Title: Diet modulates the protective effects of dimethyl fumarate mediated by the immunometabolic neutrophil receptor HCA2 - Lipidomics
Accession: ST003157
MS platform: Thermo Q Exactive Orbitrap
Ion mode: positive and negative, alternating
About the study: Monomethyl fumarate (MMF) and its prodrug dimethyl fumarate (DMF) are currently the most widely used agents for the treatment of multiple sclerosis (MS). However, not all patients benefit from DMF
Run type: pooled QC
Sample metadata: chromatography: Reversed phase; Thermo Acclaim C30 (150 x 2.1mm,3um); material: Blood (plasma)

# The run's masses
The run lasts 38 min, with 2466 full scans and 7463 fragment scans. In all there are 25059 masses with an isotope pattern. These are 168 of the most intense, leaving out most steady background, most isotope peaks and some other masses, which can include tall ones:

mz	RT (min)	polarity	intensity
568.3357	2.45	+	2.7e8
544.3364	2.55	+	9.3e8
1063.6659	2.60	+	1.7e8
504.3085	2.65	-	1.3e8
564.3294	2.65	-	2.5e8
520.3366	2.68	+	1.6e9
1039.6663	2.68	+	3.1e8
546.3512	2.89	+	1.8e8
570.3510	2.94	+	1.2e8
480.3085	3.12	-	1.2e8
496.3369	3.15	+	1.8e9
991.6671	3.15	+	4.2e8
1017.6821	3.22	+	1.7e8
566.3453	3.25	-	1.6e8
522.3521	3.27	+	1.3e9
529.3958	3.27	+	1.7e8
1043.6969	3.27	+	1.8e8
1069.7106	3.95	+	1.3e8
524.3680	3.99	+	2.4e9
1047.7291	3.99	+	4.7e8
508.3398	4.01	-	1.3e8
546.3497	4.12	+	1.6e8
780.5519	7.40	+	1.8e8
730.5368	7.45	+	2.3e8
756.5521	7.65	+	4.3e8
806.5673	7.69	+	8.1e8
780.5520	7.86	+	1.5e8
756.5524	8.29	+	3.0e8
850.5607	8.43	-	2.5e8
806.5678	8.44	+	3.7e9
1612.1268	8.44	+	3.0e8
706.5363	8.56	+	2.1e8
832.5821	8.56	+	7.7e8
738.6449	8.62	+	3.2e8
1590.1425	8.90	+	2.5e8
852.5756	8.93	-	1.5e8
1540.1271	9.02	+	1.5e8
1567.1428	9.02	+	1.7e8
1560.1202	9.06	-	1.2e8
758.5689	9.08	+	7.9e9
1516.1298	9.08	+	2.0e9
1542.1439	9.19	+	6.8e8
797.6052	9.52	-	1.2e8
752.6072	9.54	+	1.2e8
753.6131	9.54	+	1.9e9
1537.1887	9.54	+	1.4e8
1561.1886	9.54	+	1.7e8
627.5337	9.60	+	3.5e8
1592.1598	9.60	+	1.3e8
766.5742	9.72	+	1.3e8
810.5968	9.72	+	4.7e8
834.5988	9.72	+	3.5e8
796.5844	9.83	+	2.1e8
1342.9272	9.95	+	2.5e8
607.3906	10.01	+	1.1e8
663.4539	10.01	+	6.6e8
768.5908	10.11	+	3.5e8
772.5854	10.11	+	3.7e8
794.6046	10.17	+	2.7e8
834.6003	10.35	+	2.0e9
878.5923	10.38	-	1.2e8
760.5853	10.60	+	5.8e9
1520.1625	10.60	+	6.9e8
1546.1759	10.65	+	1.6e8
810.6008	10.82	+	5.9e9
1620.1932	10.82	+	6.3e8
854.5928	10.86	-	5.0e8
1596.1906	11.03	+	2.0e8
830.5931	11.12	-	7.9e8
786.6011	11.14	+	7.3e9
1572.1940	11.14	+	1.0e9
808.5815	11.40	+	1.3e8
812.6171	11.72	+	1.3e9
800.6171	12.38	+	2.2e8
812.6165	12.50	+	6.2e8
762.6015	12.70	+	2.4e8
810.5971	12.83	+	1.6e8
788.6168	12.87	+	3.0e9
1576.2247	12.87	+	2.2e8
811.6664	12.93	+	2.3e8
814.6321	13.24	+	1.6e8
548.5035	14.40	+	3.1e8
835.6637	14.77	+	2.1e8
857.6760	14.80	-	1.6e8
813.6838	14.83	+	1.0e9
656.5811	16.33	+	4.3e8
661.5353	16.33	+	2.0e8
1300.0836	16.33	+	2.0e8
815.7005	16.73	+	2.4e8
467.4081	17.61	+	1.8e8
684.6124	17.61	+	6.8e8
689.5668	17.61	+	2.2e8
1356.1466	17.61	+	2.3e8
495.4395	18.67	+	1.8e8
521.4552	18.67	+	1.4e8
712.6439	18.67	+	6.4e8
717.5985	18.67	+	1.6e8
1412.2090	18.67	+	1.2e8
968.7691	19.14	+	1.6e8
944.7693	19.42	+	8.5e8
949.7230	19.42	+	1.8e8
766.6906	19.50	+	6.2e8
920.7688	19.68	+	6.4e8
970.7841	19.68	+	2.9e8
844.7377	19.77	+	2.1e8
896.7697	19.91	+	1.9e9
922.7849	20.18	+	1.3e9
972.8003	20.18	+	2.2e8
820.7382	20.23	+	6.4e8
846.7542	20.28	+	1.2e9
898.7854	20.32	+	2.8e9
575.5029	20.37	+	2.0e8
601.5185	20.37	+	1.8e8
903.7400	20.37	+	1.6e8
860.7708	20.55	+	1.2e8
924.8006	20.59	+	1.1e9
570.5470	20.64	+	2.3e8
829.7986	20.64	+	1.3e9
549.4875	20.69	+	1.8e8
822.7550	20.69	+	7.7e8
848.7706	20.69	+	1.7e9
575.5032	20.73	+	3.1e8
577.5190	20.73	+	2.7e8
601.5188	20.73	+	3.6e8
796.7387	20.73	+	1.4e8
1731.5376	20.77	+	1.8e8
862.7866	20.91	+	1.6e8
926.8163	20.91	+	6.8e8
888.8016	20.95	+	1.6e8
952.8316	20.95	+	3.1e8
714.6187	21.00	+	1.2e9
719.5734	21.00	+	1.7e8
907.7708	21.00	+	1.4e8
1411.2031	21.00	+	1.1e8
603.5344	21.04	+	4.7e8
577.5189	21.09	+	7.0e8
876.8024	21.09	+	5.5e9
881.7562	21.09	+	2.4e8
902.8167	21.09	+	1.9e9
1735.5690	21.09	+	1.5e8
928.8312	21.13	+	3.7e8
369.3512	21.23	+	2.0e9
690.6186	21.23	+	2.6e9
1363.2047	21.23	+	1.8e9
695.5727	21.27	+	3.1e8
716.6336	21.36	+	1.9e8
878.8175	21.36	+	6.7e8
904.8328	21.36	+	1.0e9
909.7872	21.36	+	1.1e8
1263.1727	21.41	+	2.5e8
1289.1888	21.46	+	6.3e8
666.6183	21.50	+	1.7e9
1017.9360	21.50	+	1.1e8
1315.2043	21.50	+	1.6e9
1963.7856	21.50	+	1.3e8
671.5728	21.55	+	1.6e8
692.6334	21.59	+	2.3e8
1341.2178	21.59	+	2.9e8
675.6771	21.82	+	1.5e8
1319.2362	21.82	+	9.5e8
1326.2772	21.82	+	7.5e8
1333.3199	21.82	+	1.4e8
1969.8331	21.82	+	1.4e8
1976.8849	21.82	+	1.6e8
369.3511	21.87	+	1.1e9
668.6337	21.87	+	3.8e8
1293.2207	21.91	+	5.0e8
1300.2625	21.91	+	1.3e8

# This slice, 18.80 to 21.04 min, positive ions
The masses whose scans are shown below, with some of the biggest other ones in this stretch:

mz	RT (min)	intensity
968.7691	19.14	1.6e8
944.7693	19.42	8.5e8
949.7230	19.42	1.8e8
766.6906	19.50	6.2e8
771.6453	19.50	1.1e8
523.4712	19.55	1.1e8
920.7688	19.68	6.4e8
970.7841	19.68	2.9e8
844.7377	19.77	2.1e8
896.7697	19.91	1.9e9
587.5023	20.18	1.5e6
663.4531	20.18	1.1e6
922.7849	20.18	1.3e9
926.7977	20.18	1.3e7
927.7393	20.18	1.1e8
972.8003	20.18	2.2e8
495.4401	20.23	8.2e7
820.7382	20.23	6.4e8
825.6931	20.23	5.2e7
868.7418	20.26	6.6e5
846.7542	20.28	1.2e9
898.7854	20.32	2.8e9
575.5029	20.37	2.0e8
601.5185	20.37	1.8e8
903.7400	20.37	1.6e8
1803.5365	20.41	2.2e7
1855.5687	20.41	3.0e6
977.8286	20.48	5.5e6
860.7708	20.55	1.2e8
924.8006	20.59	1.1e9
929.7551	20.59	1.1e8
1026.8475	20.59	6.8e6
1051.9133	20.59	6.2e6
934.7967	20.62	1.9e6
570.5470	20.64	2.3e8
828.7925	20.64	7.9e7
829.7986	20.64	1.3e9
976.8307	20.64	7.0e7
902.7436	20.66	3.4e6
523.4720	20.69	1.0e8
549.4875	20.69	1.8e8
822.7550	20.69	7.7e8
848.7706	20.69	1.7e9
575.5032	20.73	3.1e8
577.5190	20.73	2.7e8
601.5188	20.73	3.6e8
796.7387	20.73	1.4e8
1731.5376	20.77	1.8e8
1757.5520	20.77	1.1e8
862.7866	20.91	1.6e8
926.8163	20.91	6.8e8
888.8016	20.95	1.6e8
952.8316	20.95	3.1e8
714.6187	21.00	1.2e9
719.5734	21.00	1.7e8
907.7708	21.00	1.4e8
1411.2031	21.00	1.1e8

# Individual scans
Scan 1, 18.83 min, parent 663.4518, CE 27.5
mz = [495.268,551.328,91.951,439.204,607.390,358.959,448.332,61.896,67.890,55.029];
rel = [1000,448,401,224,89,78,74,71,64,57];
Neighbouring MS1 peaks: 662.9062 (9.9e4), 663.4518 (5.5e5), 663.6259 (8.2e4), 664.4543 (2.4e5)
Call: [M+H]+ of C42H63O4P; probably Tris(2,4-di-tert-butylphenyl)phosphate, CC(C)(C)c1ccc(OP(=O)(Oc2ccc(C(C)(C)C)cc2C(C)(C)C)Oc2ccc(C(C)(C)C)cc2C(C)(C)C)c(C(C)(C)C)c1 or a near isomer. (p = 0.85).
Structure candidates for C42H63O4P [M+H]+, most likely first:
Tris(2,4-di-tert-butylphenyl)phosphate, CC(C)(C)c1ccc(OP(=O)(Oc2ccc(C(C)(C)C)cc2C(C)(C)C)Oc2ccc(C(C)(C)C)cc2C(C)(C)C)c(C(C)(C)C)c1 (0.38)
tris(3,5-ditert-butylphenyl) phosphate, CC(C)(C)c1cc(OP(=O)(Oc2cc(C(C)(C)C)cc(C(C)(C)C)c2)Oc2cc(C(C)(C)C)cc(C(C)(C)C)c2)cc(C(C)(C)C)c1 (0.04)
not listed (0.58)
Peak formulas, by exact mass:
439.204 = C26H32O4P+
495.268 = C30H40O4P+
551.328 = C34H48O4P+
607.390 = C38H56O4P+ (C4H8 lost)

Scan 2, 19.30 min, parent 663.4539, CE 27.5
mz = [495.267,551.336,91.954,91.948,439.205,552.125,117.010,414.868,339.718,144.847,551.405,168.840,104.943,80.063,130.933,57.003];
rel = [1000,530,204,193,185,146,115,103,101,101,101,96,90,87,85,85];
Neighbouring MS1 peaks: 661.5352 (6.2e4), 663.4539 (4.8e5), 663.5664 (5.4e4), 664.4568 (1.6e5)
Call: Likely Tris(2,4-di-tert-butylphenyl)phosphate, CC(C)(C)c1ccc(OP(=O)(Oc2ccc(C(C)(C)C)cc2C(C)(C)C)Oc2ccc(C(C)(C)C)cc2C(C)(C)C)c(C(C)(C)C)c1 (C42H63O4P, [M+H]+). A better scan would help confirm this. (p = 0.74).
Structure candidates for C42H63O4P [M+H]+, most likely first:
Tris(2,4-di-tert-butylphenyl)phosphate, CC(C)(C)c1ccc(OP(=O)(Oc2ccc(C(C)(C)C)cc2C(C)(C)C)Oc2ccc(C(C)(C)C)cc2C(C)(C)C)c(C(C)(C)C)c1 (0.74)
tris(3,5-ditert-butylphenyl) phosphate, CC(C)(C)c1cc(OP(=O)(Oc2cc(C(C)(C)C)cc(C(C)(C)C)c2)Oc2cc(C(C)(C)C)cc(C(C)(C)C)c2)cc(C(C)(C)C)c1 (0.04)
not listed (0.22)
Peak formulas, by exact mass:
439.205 = C26H32O4P+
495.267 = C30H40O4P+

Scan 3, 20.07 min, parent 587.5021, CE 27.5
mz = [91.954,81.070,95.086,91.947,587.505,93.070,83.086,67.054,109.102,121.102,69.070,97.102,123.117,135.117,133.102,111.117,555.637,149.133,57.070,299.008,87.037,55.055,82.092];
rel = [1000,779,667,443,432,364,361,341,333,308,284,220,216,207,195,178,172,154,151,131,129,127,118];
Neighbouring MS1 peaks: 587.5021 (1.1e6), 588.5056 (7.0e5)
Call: By mass alone: 149.133 C11H17+, 135.117 C10H15+, 133.102 C10H13+, 123.117 C9H15+, 121.102 C9H13+, 111.117 C8H15+, 109.102 C8H13+, 97.102 C7H13+, 95.086 C7H11+, 93.070 C7H9+, 83.086 C6H11+, 81.070 C6H9+, 69.070 C5H9+, 67.054 C5H7+, 57.070 C4H9+, 55.055 C4H7+. Formula: undetermined. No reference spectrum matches.

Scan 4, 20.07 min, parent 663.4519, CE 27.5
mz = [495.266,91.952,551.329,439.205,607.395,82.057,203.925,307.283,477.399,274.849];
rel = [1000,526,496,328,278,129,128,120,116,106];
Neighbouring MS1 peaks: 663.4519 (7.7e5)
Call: [M+H]+ of C42H63O4P; probably Tris(2,4-di-tert-butylphenyl)phosphate, CC(C)(C)c1ccc(OP(=O)(Oc2ccc(C(C)(C)C)cc2C(C)(C)C)Oc2ccc(C(C)(C)C)cc2C(C)(C)C)c(C(C)(C)C)c1 or a near isomer. (p = 0.84).
Structure candidates for C42H63O4P [M+H]+, most likely first:
Tris(2,4-di-tert-butylphenyl)phosphate, CC(C)(C)c1ccc(OP(=O)(Oc2ccc(C(C)(C)C)cc2C(C)(C)C)Oc2ccc(C(C)(C)C)cc2C(C)(C)C)c(C(C)(C)C)c1 (0.37)
tris(3,5-ditert-butylphenyl) phosphate, CC(C)(C)c1cc(OP(=O)(Oc2cc(C(C)(C)C)cc(C(C)(C)C)c2)Oc2cc(C(C)(C)C)cc(C(C)(C)C)c2)cc(C(C)(C)C)c1 (0.04)
not listed (0.59)
Peak formulas, by exact mass:
439.205 = C26H32O4P+
495.266 = C30H40O4P+
551.329 = C34H48O4P+
607.395 = C38H56O4P+ (C4H8 lost)

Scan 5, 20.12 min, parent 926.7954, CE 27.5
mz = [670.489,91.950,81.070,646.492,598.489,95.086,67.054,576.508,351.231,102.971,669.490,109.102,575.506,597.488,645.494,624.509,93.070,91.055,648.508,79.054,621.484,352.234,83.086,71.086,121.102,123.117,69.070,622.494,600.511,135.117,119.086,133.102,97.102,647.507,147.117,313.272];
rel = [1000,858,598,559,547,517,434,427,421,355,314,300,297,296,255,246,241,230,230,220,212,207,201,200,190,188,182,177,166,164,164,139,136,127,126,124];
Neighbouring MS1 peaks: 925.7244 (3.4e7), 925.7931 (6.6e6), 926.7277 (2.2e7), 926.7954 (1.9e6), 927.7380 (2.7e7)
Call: By mass alone: 147.117 C11H15+, 135.117 C10H15+, 133.102 C10H13+, 123.117 C9H15+, 121.102 C9H13+, 119.086 C9H11+, 109.102 C8H13+, 97.102 C7H13+, 95.086 C7H11+, 93.070 C7H9+, 91.055 C7H7+, 83.086 C6H11+, 81.070 C6H9+, 79.054 C6H7+, 71.086 C5H11+, 69.070 C5H9+, 67.054 C5H7+. Often a marker: 91.055 (benzyl or tropylium); isomers are possible. Formula: undetermined. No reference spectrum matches. The spectrum may be mixed.

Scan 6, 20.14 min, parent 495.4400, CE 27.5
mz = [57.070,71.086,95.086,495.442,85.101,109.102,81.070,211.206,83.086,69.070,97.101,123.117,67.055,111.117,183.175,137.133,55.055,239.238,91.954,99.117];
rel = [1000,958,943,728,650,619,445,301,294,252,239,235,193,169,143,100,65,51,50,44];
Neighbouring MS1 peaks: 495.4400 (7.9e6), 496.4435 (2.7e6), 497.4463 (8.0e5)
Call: Composition C31H59O4+; not identified further. (p = 1.00). Likely class: Glycerolipids.
Peak formulas, by exact mass:
55.055 = C4H7+
57.070 = C4H9+
67.055 = C5H7+
69.070 = C5H9+
71.086 = C5H11+
81.070 = C6H9+
83.086 = C6H11+
85.101 = C6H13+
95.086 = C7H11+
97.101 = C7H13+
99.117 = C7H15+
109.102 = C8H13+
111.117 = C8H15+
123.117 = C9H15+
137.133 = C10H17+
183.175 = C12H23O+
211.206 = C14H27O+
239.238 = C16H31O+
495.442 = C31H59O4+ (precursor)

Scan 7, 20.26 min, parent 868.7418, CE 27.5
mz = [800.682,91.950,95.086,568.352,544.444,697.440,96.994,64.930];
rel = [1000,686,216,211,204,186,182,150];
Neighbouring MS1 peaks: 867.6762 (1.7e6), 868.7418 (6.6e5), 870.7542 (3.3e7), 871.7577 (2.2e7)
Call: Composition C53H99NNaO6+; not identified further. This ion alone may not settle the call.

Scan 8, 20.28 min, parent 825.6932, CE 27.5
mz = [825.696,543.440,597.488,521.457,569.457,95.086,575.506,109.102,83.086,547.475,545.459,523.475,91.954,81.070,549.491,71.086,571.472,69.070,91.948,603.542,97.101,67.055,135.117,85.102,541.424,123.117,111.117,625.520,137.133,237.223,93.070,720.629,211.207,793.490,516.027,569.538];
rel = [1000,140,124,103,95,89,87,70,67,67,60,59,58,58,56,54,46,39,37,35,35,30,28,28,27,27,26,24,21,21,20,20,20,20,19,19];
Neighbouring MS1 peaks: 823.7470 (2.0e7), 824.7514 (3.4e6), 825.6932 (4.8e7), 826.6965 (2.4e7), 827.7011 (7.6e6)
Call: Ion C51H94NaO6+, likely [M+Na]+ of C51H94O6; structure open. (p = 0.90). Likely class: Glycerolipids.
Peak formulas, by exact mass:
67.055 = C5H7+
69.070 = C5H9+
71.086 = C5H11+
81.070 = C6H9+
83.086 = C6H11+
85.102 = C6H13+
93.070 = C7H9+
95.086 = C7H11+
97.101 = C7H13+
109.102 = C8H13+
111.117 = C8H15+
123.117 = C9H15+
135.117 = C10H15+
137.133 = C10H17+
211.207 = C14H27O+
237.223 = C16H29O+
541.424 = C33H58NaO4+
569.457 = C35H62NaO4+
597.488 = C37H66NaO4+
625.520 = C39H70NaO4+
825.696 = C51H94NaO6+ (precursor)

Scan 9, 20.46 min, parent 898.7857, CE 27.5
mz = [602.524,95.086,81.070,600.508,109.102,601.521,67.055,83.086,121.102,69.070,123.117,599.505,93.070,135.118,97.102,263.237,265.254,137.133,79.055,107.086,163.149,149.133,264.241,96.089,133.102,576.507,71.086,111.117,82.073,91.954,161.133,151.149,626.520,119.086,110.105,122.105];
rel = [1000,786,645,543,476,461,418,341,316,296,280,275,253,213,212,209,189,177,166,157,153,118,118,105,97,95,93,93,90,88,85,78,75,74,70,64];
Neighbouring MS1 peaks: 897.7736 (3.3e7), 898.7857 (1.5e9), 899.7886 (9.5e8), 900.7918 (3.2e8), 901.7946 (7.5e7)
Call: [M+NH4]+ of TG 54:5, C57H100O6 (rule-based lipid annotation).
Peak formulas, by exact mass:
67.055 = C5H7+
69.070 = C5H9+
71.086 = C5H11+
79.055 = C6H7+
81.070 = C6H9+
83.086 = C6H11+
93.070 = C7H9+
95.086 = C7H11+
97.102 = C7H13+
107.086 = C8H11+
109.102 = C8H13+
111.117 = C8H15+
119.086 = C9H11+
121.102 = C9H13+
123.117 = C9H15+
133.102 = C10H13+
135.118 = C10H15+
137.133 = C10H17+
149.133 = C11H17+
151.149 = C11H19+
161.133 = C12H17+
163.149 = C12H19+
263.237 = C18H31O+
265.254 = C18H33O+
599.505 = C39H67O4+
601.521 = C39H69O4+
602.524 = C39H70O4+•
626.520 = C40H68NO4+

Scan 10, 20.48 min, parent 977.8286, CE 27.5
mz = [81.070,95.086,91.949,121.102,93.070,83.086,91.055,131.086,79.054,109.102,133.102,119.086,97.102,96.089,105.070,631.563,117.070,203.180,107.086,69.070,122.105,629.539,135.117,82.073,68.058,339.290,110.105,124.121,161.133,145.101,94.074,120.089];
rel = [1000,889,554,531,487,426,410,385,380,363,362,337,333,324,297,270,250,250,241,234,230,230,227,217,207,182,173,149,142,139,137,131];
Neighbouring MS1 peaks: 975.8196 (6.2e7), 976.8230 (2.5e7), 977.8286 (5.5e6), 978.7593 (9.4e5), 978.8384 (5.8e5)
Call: Composition C62H109N2O6+; not identified further. This ion alone may not settle the call. (p = 0.93).
Peak formulas, by exact mass:
69.070 = C5H9+
79.054 = C6H7+
81.070 = C6H9+
83.086 = C6H11+
91.055 = C7H7+
93.070 = C7H9+
95.086 = C7H11+
97.102 = C7H13+
105.070 = C8H9+
107.086 = C8H11+
109.102 = C8H13+
117.070 = C9H9+
119.086 = C9H11+
121.102 = C9H13+
131.086 = C10H11+
133.102 = C10H13+
135.117 = C10H15+
145.101 = C11H13+
161.133 = C12H17+
203.180 = C15H23+
339.290 = C21H39O3+

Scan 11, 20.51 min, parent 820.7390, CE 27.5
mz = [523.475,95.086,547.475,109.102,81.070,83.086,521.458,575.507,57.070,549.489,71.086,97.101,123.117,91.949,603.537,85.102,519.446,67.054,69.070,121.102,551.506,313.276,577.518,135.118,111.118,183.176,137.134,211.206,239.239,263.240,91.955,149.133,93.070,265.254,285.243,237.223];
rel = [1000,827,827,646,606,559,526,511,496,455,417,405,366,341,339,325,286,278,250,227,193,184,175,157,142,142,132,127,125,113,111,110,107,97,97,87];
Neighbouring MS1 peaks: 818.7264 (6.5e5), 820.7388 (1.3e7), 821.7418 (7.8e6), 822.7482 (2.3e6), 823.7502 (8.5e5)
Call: This mass peaks at the same time as that of scan 8, and together they fit one molecule, C51H94O6, as [M+Na]+ there and [M+NH4]+ here. triacylglycerol; TG 48:2; C51H94O6; [M+NH4]+.
Peak formulas, by exact mass:
57.070 = C4H9+
67.054 = C5H7+
69.070 = C5H9+
71.086 = C5H11+
81.070 = C6H9+
83.086 = C6H11+
85.102 = C6H13+
93.070 = C7H9+
95.086 = C7H11+
97.101 = C7H13+
109.102 = C8H13+
111.118 = C8H15+
121.102 = C9H13+
123.117 = C9H15+
135.118 = C10H15+
137.134 = C10H17+
149.133 = C11H17+
183.176 = C12H23O+
211.206 = C14H27O+
237.223 = C16H29O+
239.239 = C16H31O+
263.240 = C18H31O+
265.254 = C18H33O+
285.243 = C17H33O3+
313.276 = C19H37O3+
519.446 = C33H59O4+
521.458 = C33H61O4+
523.475 = C33H63O4+
547.475 = C35H63O4+
549.489 = C35H65O4+
551.506 = C35H67O4+
575.507 = C37H67O4+
577.518 = C37H69O4+
603.537 = C39H71O4+

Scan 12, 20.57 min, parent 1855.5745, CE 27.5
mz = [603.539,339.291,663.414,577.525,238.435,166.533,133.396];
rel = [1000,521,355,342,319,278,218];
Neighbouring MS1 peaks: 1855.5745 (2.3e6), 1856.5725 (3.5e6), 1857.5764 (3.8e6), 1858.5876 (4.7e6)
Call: Composition C120H208NO12+; not identified further. This ion alone may not settle the call. Much of the strong signal is not assigned to this ion.

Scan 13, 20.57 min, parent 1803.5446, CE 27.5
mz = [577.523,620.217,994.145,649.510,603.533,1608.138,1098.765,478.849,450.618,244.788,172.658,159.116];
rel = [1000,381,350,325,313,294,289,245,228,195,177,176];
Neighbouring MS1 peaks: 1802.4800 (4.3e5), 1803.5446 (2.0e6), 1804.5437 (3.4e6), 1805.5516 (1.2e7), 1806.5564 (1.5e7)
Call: Composition C116H204NO12+; not identified further. This ion alone may not settle the call. Much of the strong signal is not assigned to this ion.

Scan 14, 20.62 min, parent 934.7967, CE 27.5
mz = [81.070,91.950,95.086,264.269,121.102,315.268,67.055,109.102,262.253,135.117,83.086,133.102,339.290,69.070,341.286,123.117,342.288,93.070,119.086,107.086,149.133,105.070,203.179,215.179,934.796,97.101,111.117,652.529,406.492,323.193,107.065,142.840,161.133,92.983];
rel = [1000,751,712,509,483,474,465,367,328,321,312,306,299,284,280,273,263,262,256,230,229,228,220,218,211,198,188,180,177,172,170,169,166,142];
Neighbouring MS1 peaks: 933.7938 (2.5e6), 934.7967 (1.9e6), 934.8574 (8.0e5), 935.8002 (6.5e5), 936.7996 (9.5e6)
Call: Ion formula probably C61H105O6+.

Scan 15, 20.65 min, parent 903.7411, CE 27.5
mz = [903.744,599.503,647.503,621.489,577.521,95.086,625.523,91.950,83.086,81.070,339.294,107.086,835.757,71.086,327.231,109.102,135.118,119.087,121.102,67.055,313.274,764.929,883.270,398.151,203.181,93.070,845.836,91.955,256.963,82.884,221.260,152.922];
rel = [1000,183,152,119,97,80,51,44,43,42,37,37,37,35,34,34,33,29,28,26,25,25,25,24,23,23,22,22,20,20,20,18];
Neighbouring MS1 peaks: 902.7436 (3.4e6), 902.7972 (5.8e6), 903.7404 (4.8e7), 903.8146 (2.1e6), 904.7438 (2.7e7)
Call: Comes out with scan 9, and together they fit one molecule, C57H100O6, as [M+NH4]+ there and [M+Na]+ here. The ion is then C57H100NaO6+.
Peak formulas, by exact mass:
67.055 = C5H7+
71.086 = C5H11+
81.070 = C6H9+
83.086 = C6H11+
93.070 = C7H9+
95.086 = C7H11+
107.086 = C8H11+
109.102 = C8H13+
119.087 = C9H11+
121.102 = C9H13+
135.118 = C10H15+
203.181 = C15H23+
313.274 = C19H37O3+
647.503 = C41H68NaO4+
903.744 = C57H100NaO6+ (precursor)

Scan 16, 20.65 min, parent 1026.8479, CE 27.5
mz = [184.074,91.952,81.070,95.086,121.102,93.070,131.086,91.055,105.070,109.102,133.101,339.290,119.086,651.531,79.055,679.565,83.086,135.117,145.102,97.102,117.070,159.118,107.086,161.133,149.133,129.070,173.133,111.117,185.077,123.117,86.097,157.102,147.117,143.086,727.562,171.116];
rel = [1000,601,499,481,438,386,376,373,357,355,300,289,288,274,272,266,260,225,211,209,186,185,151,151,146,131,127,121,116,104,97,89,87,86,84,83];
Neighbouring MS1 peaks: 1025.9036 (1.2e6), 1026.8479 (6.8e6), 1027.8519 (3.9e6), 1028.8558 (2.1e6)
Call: Level 4: C67H112NO6+.
Peak formulas, by exact mass:
79.055 = C6H7+
81.070 = C6H9+
83.086 = C6H11+
86.097 = C5H12N+
91.055 = C7H7+
93.070 = C7H9+
95.086 = C7H11+
97.102 = C7H13+
105.070 = C8H9+
107.086 = C8H11+
109.102 = C8H13+
111.117 = C8H15+
117.070 = C9H9+
119.086 = C9H11+
121.102 = C9H13+
123.117 = C9H15+
129.070 = C10H9+
131.086 = C10H11+
133.101 = C10H13+
135.117 = C10H15+
143.086 = C11H11+
145.102 = C11H13+
147.117 = C11H15+
149.133 = C11H17+
157.102 = C12H13+
159.118 = C12H15+
161.133 = C12H17+
171.116 = C13H15+
173.133 = C13H17+
339.290 = C21H39O3+
679.565 = C45H75O4+

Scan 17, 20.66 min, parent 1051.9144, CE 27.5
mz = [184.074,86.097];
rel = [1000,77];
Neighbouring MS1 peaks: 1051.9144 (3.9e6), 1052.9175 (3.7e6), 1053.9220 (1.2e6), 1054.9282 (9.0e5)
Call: Ion C63H124N2O7P+, likely [M+NH4]+ of C63H120NO7P; structure open. (p = 0.72).
Structure candidates for C63H123N2O7P [M+H]+, most likely first:
CCCCCCCCC=CCCCCCCCCCCCCCC(=O)OC(C=CCCCCCCCCCCCCC)C(COP(=O)([O-])OCC[N+](C)(C)C)NC(=O)CCCCCCCCCCCCCCC (0.06)
CCCCCCCCC=CCCCCCCCCCCCC(=O)OC(C=CCCCCCCCCCCCCC)C(COP(=O)([O-])OCC[N+](C)(C)C)NC(=O)CCCCCCCCCCCCCCCCC (0.04)
not listed (0.90)
Peak formulas, by exact mass:
86.097 = C5H12N+
184.074 = C5H15NO4P+

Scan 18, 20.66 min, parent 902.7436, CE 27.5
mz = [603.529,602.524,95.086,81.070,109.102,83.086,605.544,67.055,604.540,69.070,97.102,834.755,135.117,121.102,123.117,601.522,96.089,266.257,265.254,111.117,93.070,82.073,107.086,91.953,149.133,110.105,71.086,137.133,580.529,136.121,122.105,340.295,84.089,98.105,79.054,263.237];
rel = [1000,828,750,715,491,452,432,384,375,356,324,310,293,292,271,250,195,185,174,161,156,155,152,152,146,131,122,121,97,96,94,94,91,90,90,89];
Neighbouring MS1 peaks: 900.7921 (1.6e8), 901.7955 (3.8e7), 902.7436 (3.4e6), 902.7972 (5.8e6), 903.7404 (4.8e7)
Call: By mass alone: 149.133 C11H17+, 137.133 C10H17+, 135.117 C10H15+, 123.117 C9H15+, 121.102 C9H13+, 111.117 C8H15+, 109.102 C8H13+, 107.086 C8H11+, 97.102 C7H13+, 95.086 C7H11+, 93.070 C7H9+, 83.086 C6H11+, 81.070 C6H9+, 79.054 C6H7+, 71.086 C5H11+, 69.070 C5H9+, 67.055 C5H7+. Formula: undetermined. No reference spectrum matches. The spectrum may be mixed.

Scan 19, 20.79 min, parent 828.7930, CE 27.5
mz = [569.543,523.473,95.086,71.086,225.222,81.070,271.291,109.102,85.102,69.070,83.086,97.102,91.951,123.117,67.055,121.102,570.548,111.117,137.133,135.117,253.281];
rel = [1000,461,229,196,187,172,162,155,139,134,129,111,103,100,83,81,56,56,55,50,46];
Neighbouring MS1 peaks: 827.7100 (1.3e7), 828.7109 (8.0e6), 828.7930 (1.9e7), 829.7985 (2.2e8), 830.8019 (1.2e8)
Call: By mass alone: 137.133 C10H17+, 123.117 C9H15+, 121.102 C9H13+, 111.117 C8H15+, 109.102 C8H13+, 97.102 C7H13+, 95.086 C7H11+, 85.102 C6H13+, 83.086 C6H11+, 81.070 C6H9+, 71.086 C5H11+, 69.070 C5H9+, 67.055 C5H7+. Formula: undetermined. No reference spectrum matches.

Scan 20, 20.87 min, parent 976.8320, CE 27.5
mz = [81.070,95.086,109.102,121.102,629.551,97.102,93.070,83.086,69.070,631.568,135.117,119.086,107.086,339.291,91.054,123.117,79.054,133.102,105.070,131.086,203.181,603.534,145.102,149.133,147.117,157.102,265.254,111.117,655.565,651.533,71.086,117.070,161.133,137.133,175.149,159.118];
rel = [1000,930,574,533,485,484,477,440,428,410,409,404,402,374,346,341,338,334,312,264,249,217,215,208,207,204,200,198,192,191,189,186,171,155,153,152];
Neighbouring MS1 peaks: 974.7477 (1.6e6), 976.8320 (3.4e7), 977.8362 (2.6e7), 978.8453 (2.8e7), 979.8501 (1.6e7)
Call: Ion C63H110NO6+, likely [M+NH4]+ of C63H106O6; structure open. (p = 0.94). Likely class: Glycerolipids.
Peak formulas, by exact mass:
69.070 = C5H9+
71.086 = C5H11+
79.054 = C6H7+
81.070 = C6H9+
83.086 = C6H11+
91.054 = C7H7+
93.070 = C7H9+
95.086 = C7H11+
97.102 = C7H13+
105.070 = C8H9+
107.086 = C8H11+
109.102 = C8H13+
111.117 = C8H15+
117.070 = C9H9+
119.086 = C9H11+
121.102 = C9H13+
123.117 = C9H15+
131.086 = C10H11+
133.102 = C10H13+
135.117 = C10H15+
137.133 = C10H17+
145.102 = C11H13+
147.117 = C11H15+
149.133 = C11H17+
157.102 = C12H13+
159.118 = C12H15+
161.133 = C12H17+
175.149 = C13H19+
203.181 = C15H23+
265.254 = C18H33O+
339.291 = C21H39O3+
603.534 = C39H71O4+
629.551 = C41H73O4+
631.568 = C41H75O4+
651.533 = C43H71O4+
655.565 = C43H75O4+

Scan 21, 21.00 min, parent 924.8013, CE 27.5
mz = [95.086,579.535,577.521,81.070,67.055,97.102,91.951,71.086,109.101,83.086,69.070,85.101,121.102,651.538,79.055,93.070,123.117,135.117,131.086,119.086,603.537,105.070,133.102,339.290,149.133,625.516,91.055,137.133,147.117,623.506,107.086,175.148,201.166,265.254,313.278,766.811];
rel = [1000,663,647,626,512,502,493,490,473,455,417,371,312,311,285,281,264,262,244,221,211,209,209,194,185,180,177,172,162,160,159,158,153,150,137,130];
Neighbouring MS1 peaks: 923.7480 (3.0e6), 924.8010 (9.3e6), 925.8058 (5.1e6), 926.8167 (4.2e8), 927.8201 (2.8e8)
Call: Ion formula probably C59H106NO6+.
Peak formulas, by exact mass:
67.055 = C5H7+
69.070 = C5H9+
71.086 = C5H11+
79.055 = C6H7+
81.070 = C6H9+
83.086 = C6H11+
85.101 = C6H13+
91.055 = C7H7+
93.070 = C7H9+
95.086 = C7H11+
97.102 = C7H13+
105.070 = C8H9+
107.086 = C8H11+
109.101 = C8H13+
119.086 = C9H11+
121.102 = C9H13+
123.117 = C9H15+
131.086 = C10H11+
133.102 = C10H13+
135.117 = C10H15+
137.133 = C10H17+
147.117 = C11H15+
149.133 = C11H17+
175.148 = C13H19+
201.166 = C15H21+
265.254 = C18H33O+
313.278 = C22H35N+•
339.290 = C21H39O3+
577.521 = C37H69O4+
579.535 = C37H71O4+
603.537 = C39H71O4+
623.506 = C41H67O4+
625.516 = C41H69O4+
651.538 = C43H71O4+

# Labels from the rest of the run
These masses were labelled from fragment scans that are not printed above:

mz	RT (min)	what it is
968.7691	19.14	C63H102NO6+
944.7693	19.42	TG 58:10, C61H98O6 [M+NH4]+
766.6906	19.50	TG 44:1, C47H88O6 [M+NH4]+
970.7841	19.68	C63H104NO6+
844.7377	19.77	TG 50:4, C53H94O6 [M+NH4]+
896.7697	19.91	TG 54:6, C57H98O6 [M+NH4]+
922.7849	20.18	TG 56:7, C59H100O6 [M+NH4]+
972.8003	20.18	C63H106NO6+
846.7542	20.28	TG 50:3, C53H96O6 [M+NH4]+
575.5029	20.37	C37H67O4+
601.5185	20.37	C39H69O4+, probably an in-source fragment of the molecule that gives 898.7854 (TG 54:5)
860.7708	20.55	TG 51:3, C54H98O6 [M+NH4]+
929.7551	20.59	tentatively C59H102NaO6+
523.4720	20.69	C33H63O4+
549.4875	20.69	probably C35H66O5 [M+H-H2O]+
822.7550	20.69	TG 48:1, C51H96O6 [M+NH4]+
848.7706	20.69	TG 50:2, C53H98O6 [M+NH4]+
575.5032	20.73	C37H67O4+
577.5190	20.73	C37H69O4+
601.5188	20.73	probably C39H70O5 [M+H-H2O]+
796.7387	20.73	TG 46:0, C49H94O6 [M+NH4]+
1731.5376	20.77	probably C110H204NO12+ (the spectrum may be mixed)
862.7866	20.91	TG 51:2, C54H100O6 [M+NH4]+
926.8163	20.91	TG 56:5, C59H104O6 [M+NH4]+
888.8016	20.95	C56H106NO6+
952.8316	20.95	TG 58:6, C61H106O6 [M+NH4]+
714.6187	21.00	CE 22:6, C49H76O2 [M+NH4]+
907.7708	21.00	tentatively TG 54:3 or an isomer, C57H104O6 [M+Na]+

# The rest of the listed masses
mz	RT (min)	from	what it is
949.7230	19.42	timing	probably [M+Na]+ of the molecule that gives 944.7693 (TG 58:10)
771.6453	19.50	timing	probably [M+Na]+ of the molecule that gives 766.6906 (TG 44:1)
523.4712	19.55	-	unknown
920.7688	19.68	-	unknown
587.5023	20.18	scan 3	unknown
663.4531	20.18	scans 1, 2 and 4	likely Tris(2,4-di-tert-butylphenyl)phosphate or an isomer, C42H63O4P [M+H]+, usually a lab contaminant
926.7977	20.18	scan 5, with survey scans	probably an isotope peak of 922.7849
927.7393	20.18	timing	probably [M+Na]+ of the molecule that gives 922.7849 (TG 56:7)
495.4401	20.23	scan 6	C31H59O4+
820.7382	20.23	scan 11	TG 48:2, C51H94O6 [M+NH4]+
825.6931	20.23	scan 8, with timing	probably [M+Na]+ of the molecule that gives 820.7382 (TG 48:2)
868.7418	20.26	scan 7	probably C53H99NNaO6+
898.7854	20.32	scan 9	TG 54:5, C57H100O6 [M+NH4]+
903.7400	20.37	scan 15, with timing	probably [M+Na]+ of the molecule that gives 898.7854 (TG 54:5)
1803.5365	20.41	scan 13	probably C116H204NO12+ (the spectrum may be mixed)
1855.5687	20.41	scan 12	probably C120H208NO12+ (the spectrum may be mixed)
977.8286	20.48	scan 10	probably C62H109N2O6+
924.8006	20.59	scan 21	tentatively C59H106NO6+
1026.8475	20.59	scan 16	C67H112NO6+
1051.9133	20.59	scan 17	probably C63H120NO7P [M+NH4]+
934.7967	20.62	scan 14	perhaps an isotope peak of C61H105O6+
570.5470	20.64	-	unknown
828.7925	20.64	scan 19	unknown
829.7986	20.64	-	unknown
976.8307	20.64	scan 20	probably C63H106O6 [M+NH4]+
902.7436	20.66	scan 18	unknown
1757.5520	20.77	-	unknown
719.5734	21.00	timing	probably [M+Na]+ of the molecule that gives 714.6187 (CE 22:6)
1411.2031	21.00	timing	probably [2M+NH4]+ of the molecule that gives 714.6187 (CE 22:6)

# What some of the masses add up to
- At 19.42 min, 2 masses probably come from one molecule, TG 58:10 (C61H98O6): 944.7693 [M+NH4]+ and 949.7230 [M+Na]+.
- At 19.50 min, 2 masses probably come from one molecule, TG 44:1 (C47H88O6): 766.6906 [M+NH4]+ and 771.6453 [M+Na]+.
- At 20.18 min, 2 masses probably come from one molecule, TG 56:7 (C59H100O6): 922.7849 [M+NH4]+ and 927.7393 [M+Na]+.
- At 20.23 min, 2 masses probably come from one molecule, TG 48:2 (C51H94O6): 820.7382 [M+NH4]+ and 825.6931 [M+Na]+.
- At 20.32 min, 3 masses probably come from one molecule, TG 54:5 (C57H100O6): 898.7854 [M+NH4]+, 903.7400 [M+Na]+ and 601.5185 fragment.
- At 21.00 min, 3 masses probably come from one molecule, CE 22:6 (C49H76O2): 714.6187 [M+NH4]+, 719.5734 [M+Na]+ and 1411.2031 [2M+NH4]+.